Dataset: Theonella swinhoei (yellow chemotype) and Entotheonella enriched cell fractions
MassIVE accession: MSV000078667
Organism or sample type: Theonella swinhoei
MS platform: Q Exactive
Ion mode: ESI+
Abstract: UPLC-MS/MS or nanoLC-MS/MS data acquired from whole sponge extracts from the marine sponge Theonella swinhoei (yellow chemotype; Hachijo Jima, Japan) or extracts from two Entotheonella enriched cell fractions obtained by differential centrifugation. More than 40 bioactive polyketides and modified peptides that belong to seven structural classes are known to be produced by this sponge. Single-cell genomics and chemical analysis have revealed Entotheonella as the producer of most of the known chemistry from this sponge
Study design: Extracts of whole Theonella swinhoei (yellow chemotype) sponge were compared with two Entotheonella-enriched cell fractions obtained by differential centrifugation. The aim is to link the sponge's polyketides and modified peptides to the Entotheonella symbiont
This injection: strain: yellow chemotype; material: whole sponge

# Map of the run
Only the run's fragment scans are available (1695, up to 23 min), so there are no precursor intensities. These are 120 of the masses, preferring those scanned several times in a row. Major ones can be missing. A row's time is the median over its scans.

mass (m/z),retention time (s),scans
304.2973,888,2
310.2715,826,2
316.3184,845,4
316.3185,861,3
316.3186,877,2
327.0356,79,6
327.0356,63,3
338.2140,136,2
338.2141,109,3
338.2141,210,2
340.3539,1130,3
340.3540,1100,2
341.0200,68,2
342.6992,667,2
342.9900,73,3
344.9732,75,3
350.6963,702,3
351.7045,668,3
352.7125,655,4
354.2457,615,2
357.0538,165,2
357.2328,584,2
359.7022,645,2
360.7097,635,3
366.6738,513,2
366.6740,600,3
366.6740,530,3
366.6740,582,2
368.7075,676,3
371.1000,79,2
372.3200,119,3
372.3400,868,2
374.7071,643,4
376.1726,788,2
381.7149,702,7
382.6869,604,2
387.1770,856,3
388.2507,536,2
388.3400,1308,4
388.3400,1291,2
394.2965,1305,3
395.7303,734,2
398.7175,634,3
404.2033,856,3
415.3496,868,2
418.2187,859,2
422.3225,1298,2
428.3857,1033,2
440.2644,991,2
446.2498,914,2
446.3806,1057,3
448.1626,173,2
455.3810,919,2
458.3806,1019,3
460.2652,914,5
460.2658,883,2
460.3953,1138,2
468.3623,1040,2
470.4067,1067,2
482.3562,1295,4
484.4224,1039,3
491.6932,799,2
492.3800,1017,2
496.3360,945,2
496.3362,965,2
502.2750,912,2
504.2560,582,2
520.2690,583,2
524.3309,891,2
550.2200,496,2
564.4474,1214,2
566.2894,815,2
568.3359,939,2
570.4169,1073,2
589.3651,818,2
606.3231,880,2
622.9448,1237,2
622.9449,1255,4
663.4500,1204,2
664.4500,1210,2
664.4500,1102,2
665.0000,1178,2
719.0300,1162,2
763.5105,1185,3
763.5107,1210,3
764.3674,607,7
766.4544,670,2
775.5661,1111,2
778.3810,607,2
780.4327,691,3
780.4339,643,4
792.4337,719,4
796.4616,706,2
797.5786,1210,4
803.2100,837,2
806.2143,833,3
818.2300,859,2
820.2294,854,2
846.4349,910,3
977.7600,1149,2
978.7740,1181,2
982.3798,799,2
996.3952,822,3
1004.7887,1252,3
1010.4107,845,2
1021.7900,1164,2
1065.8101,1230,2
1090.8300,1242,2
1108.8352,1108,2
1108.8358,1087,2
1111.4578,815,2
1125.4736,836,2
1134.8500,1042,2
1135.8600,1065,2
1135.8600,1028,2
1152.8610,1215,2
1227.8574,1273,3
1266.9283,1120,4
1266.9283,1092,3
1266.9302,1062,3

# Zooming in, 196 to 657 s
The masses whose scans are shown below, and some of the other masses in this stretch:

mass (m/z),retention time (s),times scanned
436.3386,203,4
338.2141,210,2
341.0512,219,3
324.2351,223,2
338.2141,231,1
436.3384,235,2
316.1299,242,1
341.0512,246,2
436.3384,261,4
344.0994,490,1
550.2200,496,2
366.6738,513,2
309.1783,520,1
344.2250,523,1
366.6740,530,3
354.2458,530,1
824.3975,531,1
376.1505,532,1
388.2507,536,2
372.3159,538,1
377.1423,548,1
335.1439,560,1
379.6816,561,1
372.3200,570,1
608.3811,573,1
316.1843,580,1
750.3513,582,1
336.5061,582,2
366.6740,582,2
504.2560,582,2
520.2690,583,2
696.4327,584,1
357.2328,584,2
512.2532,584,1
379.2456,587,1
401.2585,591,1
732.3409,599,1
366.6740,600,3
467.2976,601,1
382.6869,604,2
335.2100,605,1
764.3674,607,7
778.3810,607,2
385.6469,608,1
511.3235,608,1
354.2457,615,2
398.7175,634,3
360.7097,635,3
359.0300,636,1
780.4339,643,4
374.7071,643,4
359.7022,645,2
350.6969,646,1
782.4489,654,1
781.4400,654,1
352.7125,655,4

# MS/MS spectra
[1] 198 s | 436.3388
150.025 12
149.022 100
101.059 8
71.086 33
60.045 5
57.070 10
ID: Ion C26H46NO4+, likely [M+NH4]+ of C26H42O4; structure open. (p = 0.89). Class: Benzene and substituted derivatives.
Peak formulas, by exact mass:
  57.070 C4H9+
  71.086 C5H11+
  101.059 C5H9O2+
  149.022 C8H5O3+
Possible structures for C26H42O4 [M+NH4]+ (probability):
  Dinonyl phthalate, CCCCCCCCCOC(=O)c1ccccc1C(=O)OCCCCCCCCC, p=0.11
  Octyl decyl phthalate, CCCCCCCCCCOC(=O)c1ccccc1C(=O)OCCCCCCCC, p=0.05
  1-O-heptyl 2-O-undecyl benzene-1,2-dicarboxylate, CCCCCCCCCCCOC(=O)c1ccccc1C(=O)OCCCCCCC, p=0.04
  bis(2-ethylheptyl) benzene-1,2-dicarboxylate, CCCCCC(CC)COC(=O)c1ccccc1C(=O)OCC(CC)CCCCC, p=0.03
  other, p=0.77

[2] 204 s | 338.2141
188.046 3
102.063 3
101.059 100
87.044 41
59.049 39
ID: Tentative composition C15H32NO7+. (p = 0.63).
Peak formulas, by exact mass:
  59.049 C3H7O+
  87.044 C4H7O2+
  101.059 C5H9O2+

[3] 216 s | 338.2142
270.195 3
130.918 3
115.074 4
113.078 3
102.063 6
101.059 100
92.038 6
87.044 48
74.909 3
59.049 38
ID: Tentative composition C15H32NO7+. (p = 0.63).
Peak formulas, by exact mass:
  59.049 C3H7O+
  87.044 C4H7O2+
  101.059 C5H9O2+

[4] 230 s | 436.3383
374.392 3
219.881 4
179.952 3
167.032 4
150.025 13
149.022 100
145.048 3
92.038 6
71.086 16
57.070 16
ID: Ion C26H46NO4+, likely [M+NH4]+ of C26H42O4; structure open. (p = 0.89). Class: Benzene and substituted derivatives.
Peak formulas, by exact mass:
  57.070 C4H9+
  71.086 C5H11+
  149.022 C8H5O3+
  167.032 C8H7O4+
Possible structures for C26H42O4 [M+NH4]+ (probability):
  Dinonyl phthalate, CCCCCCCCCOC(=O)c1ccccc1C(=O)OCCCCCCCCC, p=0.11
  Octyl decyl phthalate, CCCCCCCCCCOC(=O)c1ccccc1C(=O)OCCCCCCCC, p=0.05
  1-O-heptyl 2-O-undecyl benzene-1,2-dicarboxylate, CCCCCCCCCCCOC(=O)c1ccccc1C(=O)OCCCCCCC, p=0.04
  bis(2-ethylheptyl) benzene-1,2-dicarboxylate, CCCCCC(CC)COC(=O)c1ccccc1C(=O)OCC(CC)CCCCC, p=0.03
  other, p=0.77

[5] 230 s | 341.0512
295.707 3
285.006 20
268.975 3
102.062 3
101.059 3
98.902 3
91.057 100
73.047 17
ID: Reads as siloxane background ion. A better scan would help confirm this. (p = 0.93)

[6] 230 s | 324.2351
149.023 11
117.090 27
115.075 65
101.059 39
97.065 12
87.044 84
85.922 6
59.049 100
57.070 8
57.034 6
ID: Ion C15H34NO6+, likely [M+NH4]+ of C15H30O6; structure open. (p = 0.75).
Peak formulas, by exact mass:
  57.034 C3H5O+
  57.070 C4H9+
  59.049 C3H7O+
  87.044 C4H7O2+
  97.065 C6H9O+
  101.059 C5H9O2+
  115.075 C6H11O2+
  117.090 C6H13O2+

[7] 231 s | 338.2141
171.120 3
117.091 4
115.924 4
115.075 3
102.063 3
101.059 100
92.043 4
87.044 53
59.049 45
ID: Tentative composition C15H32NO7+. (p = 0.63).
Peak formulas, by exact mass:
  59.049 C3H7O+
  87.044 C4H7O2+
  101.059 C5H9O2+

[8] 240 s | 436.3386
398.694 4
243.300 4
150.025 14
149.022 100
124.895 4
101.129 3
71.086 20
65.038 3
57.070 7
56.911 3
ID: [M+NH4]+ of C26H42O4; probably Diisononyl phthalate, CC(C)CCCCCCOC(=O)c1ccccc1C(=O)OCCCCCCC(C)C or a near isomer. (p = 0.86).
Peak formulas, by exact mass:
  57.070 C4H9+
  71.086 C5H11+
  149.022 C8H5O3+
Possible structures for C26H42O4 [M+NH4]+ (probability):
  Diisononyl phthalate, CC(C)CCCCCCOC(=O)c1ccccc1C(=O)OCCCCCCC(C)C, p=0.40
  Bis(3,5,5-trimethylhexyl) phthalate, CC(CCOC(=O)c1ccccc1C(=O)OCCC(C)CC(C)(C)C)CC(C)(C)C, p=0.06
  Dinonyl phthalate, CCCCCCCCCOC(=O)c1ccccc1C(=O)OCCCCCCCCC, p=0.04
  other, p=0.50

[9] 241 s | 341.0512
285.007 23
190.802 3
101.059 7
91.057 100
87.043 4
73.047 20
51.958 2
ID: Reads as siloxane background ion. A better scan would help confirm this. (p = 0.90)

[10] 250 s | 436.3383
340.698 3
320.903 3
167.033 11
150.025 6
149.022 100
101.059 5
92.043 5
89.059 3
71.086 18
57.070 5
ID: Ion C26H46NO4+, likely [M+NH4]+ of C26H42O4; structure open. (p = 0.81). Class: Benzene and substituted derivatives.
Peak formulas, by exact mass:
  57.070 C4H9+
  71.086 C5H11+
  101.059 C5H9O2+
  149.022 C8H5O3+
  167.033 C8H7O4+
Possible structures for C26H42O4 [M+NH4]+ (probability):
  Dinonyl phthalate, CCCCCCCCCOC(=O)c1ccccc1C(=O)OCCCCCCCCC, p=0.10
  dinonan-2-yl benzene-1,3-dicarboxylate, CCCCCCCC(C)OC(=O)c1cccc(C(=O)OC(C)CCCCCCC)c1, p=0.03
  Di(2,6-dimethyl-4-heptyl) phthalate, CC(C)CC(CC(C)C)OC(=O)c1ccccc1C(=O)OC(CC(C)C)CC(C)C, p=0.03
  other, p=0.84

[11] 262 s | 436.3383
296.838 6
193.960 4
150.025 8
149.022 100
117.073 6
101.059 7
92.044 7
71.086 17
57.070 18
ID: [M+NH4]+ of C26H42O4; probably Diisononyl phthalate, CC(C)CCCCCCOC(=O)c1ccccc1C(=O)OCCCCCCC(C)C or a near isomer. (p = 0.85).
Peak formulas, by exact mass:
  57.070 C4H9+
  71.086 C5H11+
  101.059 C5H9O2+
  149.022 C8H5O3+
Possible structures for C26H42O4 [M+NH4]+ (probability):
  Diisononyl phthalate, CC(C)CCCCCCOC(=O)c1ccccc1C(=O)OCCCCCCC(C)C, p=0.40
  Bis(3,5,5-trimethylhexyl) phthalate, CC(CCOC(=O)c1ccccc1C(=O)OCCC(C)CC(C)(C)C)CC(C)(C)C, p=0.06
  Dinonyl phthalate, CCCCCCCCCOC(=O)c1ccccc1C(=O)OCCCCCCCCC, p=0.04
  other, p=0.50

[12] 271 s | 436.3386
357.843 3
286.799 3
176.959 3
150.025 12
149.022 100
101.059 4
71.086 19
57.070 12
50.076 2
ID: [M+NH4]+ of C26H42O4; probably Diisononyl phthalate, CC(C)CCCCCCOC(=O)c1ccccc1C(=O)OCCCCCCC(C)C or a near isomer. (p = 0.86). Class: Benzene and substituted derivatives.
Peak formulas, by exact mass:
  57.070 C4H9+
  71.086 C5H11+
  101.059 C5H9O2+
  149.022 C8H5O3+
Possible structures for C26H42O4 [M+NH4]+ (probability):
  Diisononyl phthalate, CC(C)CCCCCCOC(=O)c1ccccc1C(=O)OCCCCCCC(C)C, p=0.40
  Bis(3,5,5-trimethylhexyl) phthalate, CC(CCOC(=O)c1ccccc1C(=O)OCCC(C)CC(C)(C)C)CC(C)(C)C, p=0.06
  Dinonyl phthalate, CCCCCCCCCOC(=O)c1ccccc1C(=O)OCCCCCCCCC, p=0.04
  other, p=0.50

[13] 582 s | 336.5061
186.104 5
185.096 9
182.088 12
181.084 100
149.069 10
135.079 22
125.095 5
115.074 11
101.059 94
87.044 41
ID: Low-mass fragments fit 135.079 C9H11O+, 101.059 C5H9O2+, 87.044 C4H7O2+.

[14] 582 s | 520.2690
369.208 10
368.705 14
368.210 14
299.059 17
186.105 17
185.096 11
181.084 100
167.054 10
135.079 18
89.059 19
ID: Low-mass fragments fit 135.079 C9H11O+, 89.059 C4H9O2+.

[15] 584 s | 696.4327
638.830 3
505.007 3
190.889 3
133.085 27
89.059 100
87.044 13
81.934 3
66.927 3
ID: [M+NH4]+ of C30H62O16; probably HO-PEG15-OH, OCCOCCOCCOCCOCCOCCOCCOCCOCCOCCOCCOCCOCCOCCOCCO or a near isomer. (p = 0.90).
Peak formulas, by exact mass:
  87.044 C4H7O2+
  89.059 C4H9O2+
  133.085 C6H13O3+
Possible structures for C30H62O16 [M+NH4]+ (probability):
  HO-PEG15-OH, OCCOCCOCCOCCOCCOCCOCCOCCOCCOCCOCCOCCOCCOCCOCCO, p=0.44
  other, p=0.56

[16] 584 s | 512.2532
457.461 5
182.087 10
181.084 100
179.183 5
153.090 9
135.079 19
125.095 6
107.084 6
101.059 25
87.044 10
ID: Low-mass fragments fit 107.084 C8H11+, 101.059 C5H9O2+, 87.044 C4H7O2+.

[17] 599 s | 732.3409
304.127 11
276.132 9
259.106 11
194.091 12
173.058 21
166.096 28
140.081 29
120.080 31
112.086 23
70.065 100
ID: Tentatively cyclotheonamide A, N=C(N)NCCCC1NC(=O)C2CCCN2C(=O)C(NC=O)CNC(=O)C=CC(Cc2ccc(O)cc2)NC(=O)C(Cc2ccccc2)NC(=O)C1=O or a related isomer (C36H45N9O8, [M+H]+). (p = 0.51).
Peak formulas, by exact mass:
  70.065 C4H8N+
  112.086 C5H10N3+
  120.080 C8H10N+
  140.081 C6H10N3O+
  166.096 C8H12N3O+
  173.058 C11H9O2+
  194.091 C9H12N3O2+
  259.106 C14H15N2O3+
  276.132 C14H18N3O3+
  304.127 C15H18N3O4+
Possible structures for C36H45N9O8 [M+H]+ (probability):
  cyclotheonamide A, N=C(N)NCCCC1NC(=O)C2CCCN2C(=O)C(NC=O)CNC(=O)C=CC(Cc2ccc(O)cc2)NC(=O)C(Cc2ccccc2)NC(=O)C1=O, p=0.24
  N=C(N)N1CCCC2NC(=O)C3CCCN3C(=O)C(NC=O)CNC(=O)C=CC(Cc3ccc(O)cc3)NC(=O)C(Cc3ccccc3)NC(=O)C21O, p=0.05
  NC1=NC(=O)C2(O)C(NC(=O)C3CCCN3C(=O)C(CNC(=O)CC3NC(Cc4ccccc4)C(=O)NC3Cc3ccc(O)cc3)NC=O)CCCN12, p=0.03
  NC1=NC(=O)C2(O)C(NC(=O)C3CCCN3C(=O)C(CNC(=O)C=CC(Cc3ccc(O)cc3)NC(=O)C(N)Cc3ccccc3)NC=O)CCCN12, p=0.03
  other, p=0.65

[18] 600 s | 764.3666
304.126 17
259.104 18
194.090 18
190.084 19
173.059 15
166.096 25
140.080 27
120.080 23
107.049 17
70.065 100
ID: Ion C37H50N9O9+, likely [M+H]+ of C37H49N9O9; structure open. (p = 0.79).
Peak formulas, by exact mass:
  70.065 C4H8N+
  107.049 C7H7O+
  120.080 C8H10N+
  140.080 C6H10N3O+
  166.096 C8H12N3O+
  173.059 C11H9O2+
  190.084 C11H12NO2+
  194.090 C7H10N6O+•

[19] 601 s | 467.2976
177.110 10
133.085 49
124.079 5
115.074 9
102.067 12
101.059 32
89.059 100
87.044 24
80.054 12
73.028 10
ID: Low-mass fragments fit 101.059 C5H9O2+, 89.059 C4H9O2+, 87.044 C4H7O2+, 73.028 C3H5O2+.

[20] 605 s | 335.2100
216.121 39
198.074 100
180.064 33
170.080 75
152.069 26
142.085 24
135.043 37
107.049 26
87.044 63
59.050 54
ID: Low-mass fragments fit 142.085 C7H12NO2+, 107.049 C7H7O+, 87.044 C4H7O2+, 59.050 C3H7O+.

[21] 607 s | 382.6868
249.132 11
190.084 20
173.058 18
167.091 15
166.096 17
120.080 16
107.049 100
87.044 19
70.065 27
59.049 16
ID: Low-mass fragments fit 166.096 C8H12N3O+, 120.080 C8H10N+, 107.049 C7H7O+, 87.044 C4H7O2+, 70.065 C4H8N+, 59.049 C3H7O+.

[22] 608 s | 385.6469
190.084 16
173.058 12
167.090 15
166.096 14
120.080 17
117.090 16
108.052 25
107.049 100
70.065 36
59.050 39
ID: Low-mass fragments fit 166.096 C8H12N3O+, 120.080 C8H10N+, 117.090 C6H13O2+, 107.049 C7H7O+, 70.065 C4H8N+, 59.050 C3H7O+.

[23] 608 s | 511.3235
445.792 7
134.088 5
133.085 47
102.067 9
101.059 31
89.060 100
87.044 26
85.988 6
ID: Low-mass fragments fit 101.059 C5H9O2+, 89.060 C4H9O2+, 87.044 C4H7O2+. Candidate ion formulas, none certain: C28H47O8+, score 0.34.

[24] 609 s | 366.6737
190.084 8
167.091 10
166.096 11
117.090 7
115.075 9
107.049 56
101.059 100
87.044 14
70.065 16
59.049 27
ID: Low-mass fragments fit 166.096 C8H12N3O+, 117.090 C6H13O2+, 115.075 C6H11O2+, 107.049 C7H7O+, 101.059 C5H9O2+, 87.044 C4H7O2+, 70.065 C4H8N+, 59.049 C3H7O+.

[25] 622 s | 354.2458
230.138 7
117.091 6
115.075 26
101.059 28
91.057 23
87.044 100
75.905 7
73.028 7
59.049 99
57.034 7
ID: Ion C16H36NO7+, likely [M+NH4]+ of C16H32O7; structure open. (p = 0.83).
Peak formulas, by exact mass:
  57.034 C3H5O+
  59.049 C3H7O+
  73.028 C3H5O2+
  87.044 C4H7O2+
  101.059 C5H9O2+
  115.075 C6H11O2+
  117.091 C6H13O2+

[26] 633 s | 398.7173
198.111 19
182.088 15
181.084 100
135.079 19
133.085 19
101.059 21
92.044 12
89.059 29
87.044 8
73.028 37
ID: Low-mass fragments fit 101.059 C5H9O2+, 89.059 C4H9O2+, 87.044 C4H7O2+, 73.028 C3H5O2+.

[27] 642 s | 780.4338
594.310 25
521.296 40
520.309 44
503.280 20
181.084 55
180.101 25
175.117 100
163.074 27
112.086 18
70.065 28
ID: Tentatively 13-des-O-methylonnamide A, C=C1CC(OC)(C(O)C(=O)NC2OCOC3C2OC(CC(O)CCCC=CC=CC=CC(=O)NC(CCCNC(=N)N)C(=O)O)C(C)(C)C3O)OC(C)C1C or a related isomer (C38H61N5O12, [M+H]+). (p = 0.51).
Peak formulas, by exact mass:
  70.065 C4H8N+
  112.086 C5H10N3+
  163.074 C10H11O2+
  175.117 C6H15N4O2+
  180.101 C10H14NO2+
  181.084 C10H13O3+
  594.310 C28H44N5O9+ (loss of C10H18O3)
Possible structures for C38H61N5O12 [M+H]+ (probability):
  13-des-O-methylonnamide A, C=C1CC(OC)(C(O)C(=O)NC2OCOC3C2OC(CC(O)CCCC=CC=CC=CC(=O)NC(CCCNC(=N)N)C(=O)O)C(C)(C)C3O)OC(C)C1C, p=0.05
  icadamide C, C=C1CC(OC)(C(O)C(=O)NC2OCOC3C2OC(CC(C=CCC=CC=CC(=O)NC(CCCNC(=N)N)C(=O)O)OC)C(C)(C)C3OC)OC(C)C1C, p=0.04
  pseudoonnamide A, C=C1CC(O)(C(O)C(=O)NC2OCOC3C2OC(CC(O)CCCC=CC=CC=CC(=O)NC(CCCNC(=N)N)C(=O)O)C(C)(C)C3OC)OC(C)C1C, p=0.03
  other, p=0.88

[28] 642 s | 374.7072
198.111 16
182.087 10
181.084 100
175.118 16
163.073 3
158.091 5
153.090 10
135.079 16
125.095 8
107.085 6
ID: Low-mass fragments fit 158.091 C6H12N3O2+, 107.085 C8H11+.

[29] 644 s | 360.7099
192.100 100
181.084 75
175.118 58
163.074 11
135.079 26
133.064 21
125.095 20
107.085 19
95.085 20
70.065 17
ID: Low-mass fragments fit 125.095 C8H13O+, 107.085 C8H11+, 95.085 C7H11+, 70.065 C4H8N+.

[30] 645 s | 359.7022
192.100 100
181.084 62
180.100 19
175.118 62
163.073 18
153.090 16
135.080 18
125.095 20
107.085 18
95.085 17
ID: Low-mass fragments fit 135.080 C9H11O+, 125.095 C8H13O+, 107.085 C8H11+, 95.085 C7H11+.

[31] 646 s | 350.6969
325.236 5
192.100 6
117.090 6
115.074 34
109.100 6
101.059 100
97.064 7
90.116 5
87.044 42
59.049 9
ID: Low-mass fragments fit 109.100 C8H13+, 101.059 C5H9O2+, 97.064 C6H9O+, 87.044 C4H7O2+, 59.049 C3H7O+.

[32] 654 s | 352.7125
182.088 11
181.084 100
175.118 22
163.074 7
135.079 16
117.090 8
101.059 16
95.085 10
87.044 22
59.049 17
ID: Low-mass fragments fit 117.090 C6H13O2+, 101.059 C5H9O2+, 95.085 C7H11+, 87.044 C4H7O2+, 59.049 C3H7O+.

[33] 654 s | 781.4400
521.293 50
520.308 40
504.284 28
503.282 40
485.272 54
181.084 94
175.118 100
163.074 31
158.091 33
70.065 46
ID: Low-mass fragments fit 158.091 C6H12N3O2+, 70.065 C4H8N+.

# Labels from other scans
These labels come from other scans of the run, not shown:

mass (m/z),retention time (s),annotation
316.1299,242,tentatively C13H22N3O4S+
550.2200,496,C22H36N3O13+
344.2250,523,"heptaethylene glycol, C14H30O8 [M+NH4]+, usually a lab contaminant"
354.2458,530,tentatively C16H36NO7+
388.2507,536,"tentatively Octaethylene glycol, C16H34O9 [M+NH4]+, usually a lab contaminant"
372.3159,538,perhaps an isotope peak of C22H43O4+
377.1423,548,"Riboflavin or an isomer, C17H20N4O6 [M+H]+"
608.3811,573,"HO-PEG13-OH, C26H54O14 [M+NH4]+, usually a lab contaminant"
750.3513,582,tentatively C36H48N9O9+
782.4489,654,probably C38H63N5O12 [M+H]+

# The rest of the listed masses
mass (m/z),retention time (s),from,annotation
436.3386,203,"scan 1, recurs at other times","probably C26H42O4 [M+NH4]+ (perhaps background, or a peak's tail)"
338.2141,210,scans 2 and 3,tentatively C15H32NO7+
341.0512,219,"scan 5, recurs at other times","probably a siloxane background ion (perhaps background, or a peak's tail)"
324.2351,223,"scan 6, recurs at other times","probably C15H30O6 [M+NH4]+ (perhaps background, or a peak's tail)"
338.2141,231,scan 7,tentatively C15H32NO7+
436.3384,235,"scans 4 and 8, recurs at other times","likely Diisononyl phthalate or an isomer, C26H42O4 [M+NH4]+, usually a lab contaminant (perhaps background, or a peak's tail)"
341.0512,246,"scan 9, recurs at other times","probably a siloxane background ion (perhaps background, or a peak's tail)"
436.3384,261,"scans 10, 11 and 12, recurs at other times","likely Diisononyl phthalate or an isomer, C26H42O4 [M+NH4]+, usually a lab contaminant (perhaps background, or a peak's tail)"
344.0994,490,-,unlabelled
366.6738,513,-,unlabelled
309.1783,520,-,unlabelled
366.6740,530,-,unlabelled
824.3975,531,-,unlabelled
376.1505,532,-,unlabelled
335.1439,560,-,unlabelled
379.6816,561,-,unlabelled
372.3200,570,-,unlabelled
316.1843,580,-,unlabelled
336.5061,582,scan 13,unlabelled
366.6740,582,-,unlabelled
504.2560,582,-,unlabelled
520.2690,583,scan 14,unlabelled
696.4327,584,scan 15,"likely HO-PEG15-OH or an isomer, C30H62O16 [M+NH4]+, usually a lab contaminant"
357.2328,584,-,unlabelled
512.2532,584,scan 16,unlabelled
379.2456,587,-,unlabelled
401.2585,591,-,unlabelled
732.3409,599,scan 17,"tentatively cyclotheonamide A or an isomer, C36H45N9O8 [M+H]+"
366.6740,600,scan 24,unlabelled
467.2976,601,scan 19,unlabelled
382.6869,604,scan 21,unlabelled
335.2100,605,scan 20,unlabelled
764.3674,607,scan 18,probably C37H49N9O9 [M+H]+
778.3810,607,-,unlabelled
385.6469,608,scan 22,unlabelled
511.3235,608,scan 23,unlabelled
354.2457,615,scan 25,probably C16H32O7 [M+NH4]+
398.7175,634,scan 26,unlabelled
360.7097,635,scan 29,unlabelled
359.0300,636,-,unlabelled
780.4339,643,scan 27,"tentatively 13-des-O-methylonnamide A or an isomer, C38H61N5O12 [M+H]+"
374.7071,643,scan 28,unlabelled
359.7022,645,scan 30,unlabelled
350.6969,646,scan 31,unlabelled
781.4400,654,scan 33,unlabelled
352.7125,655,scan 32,unlabelled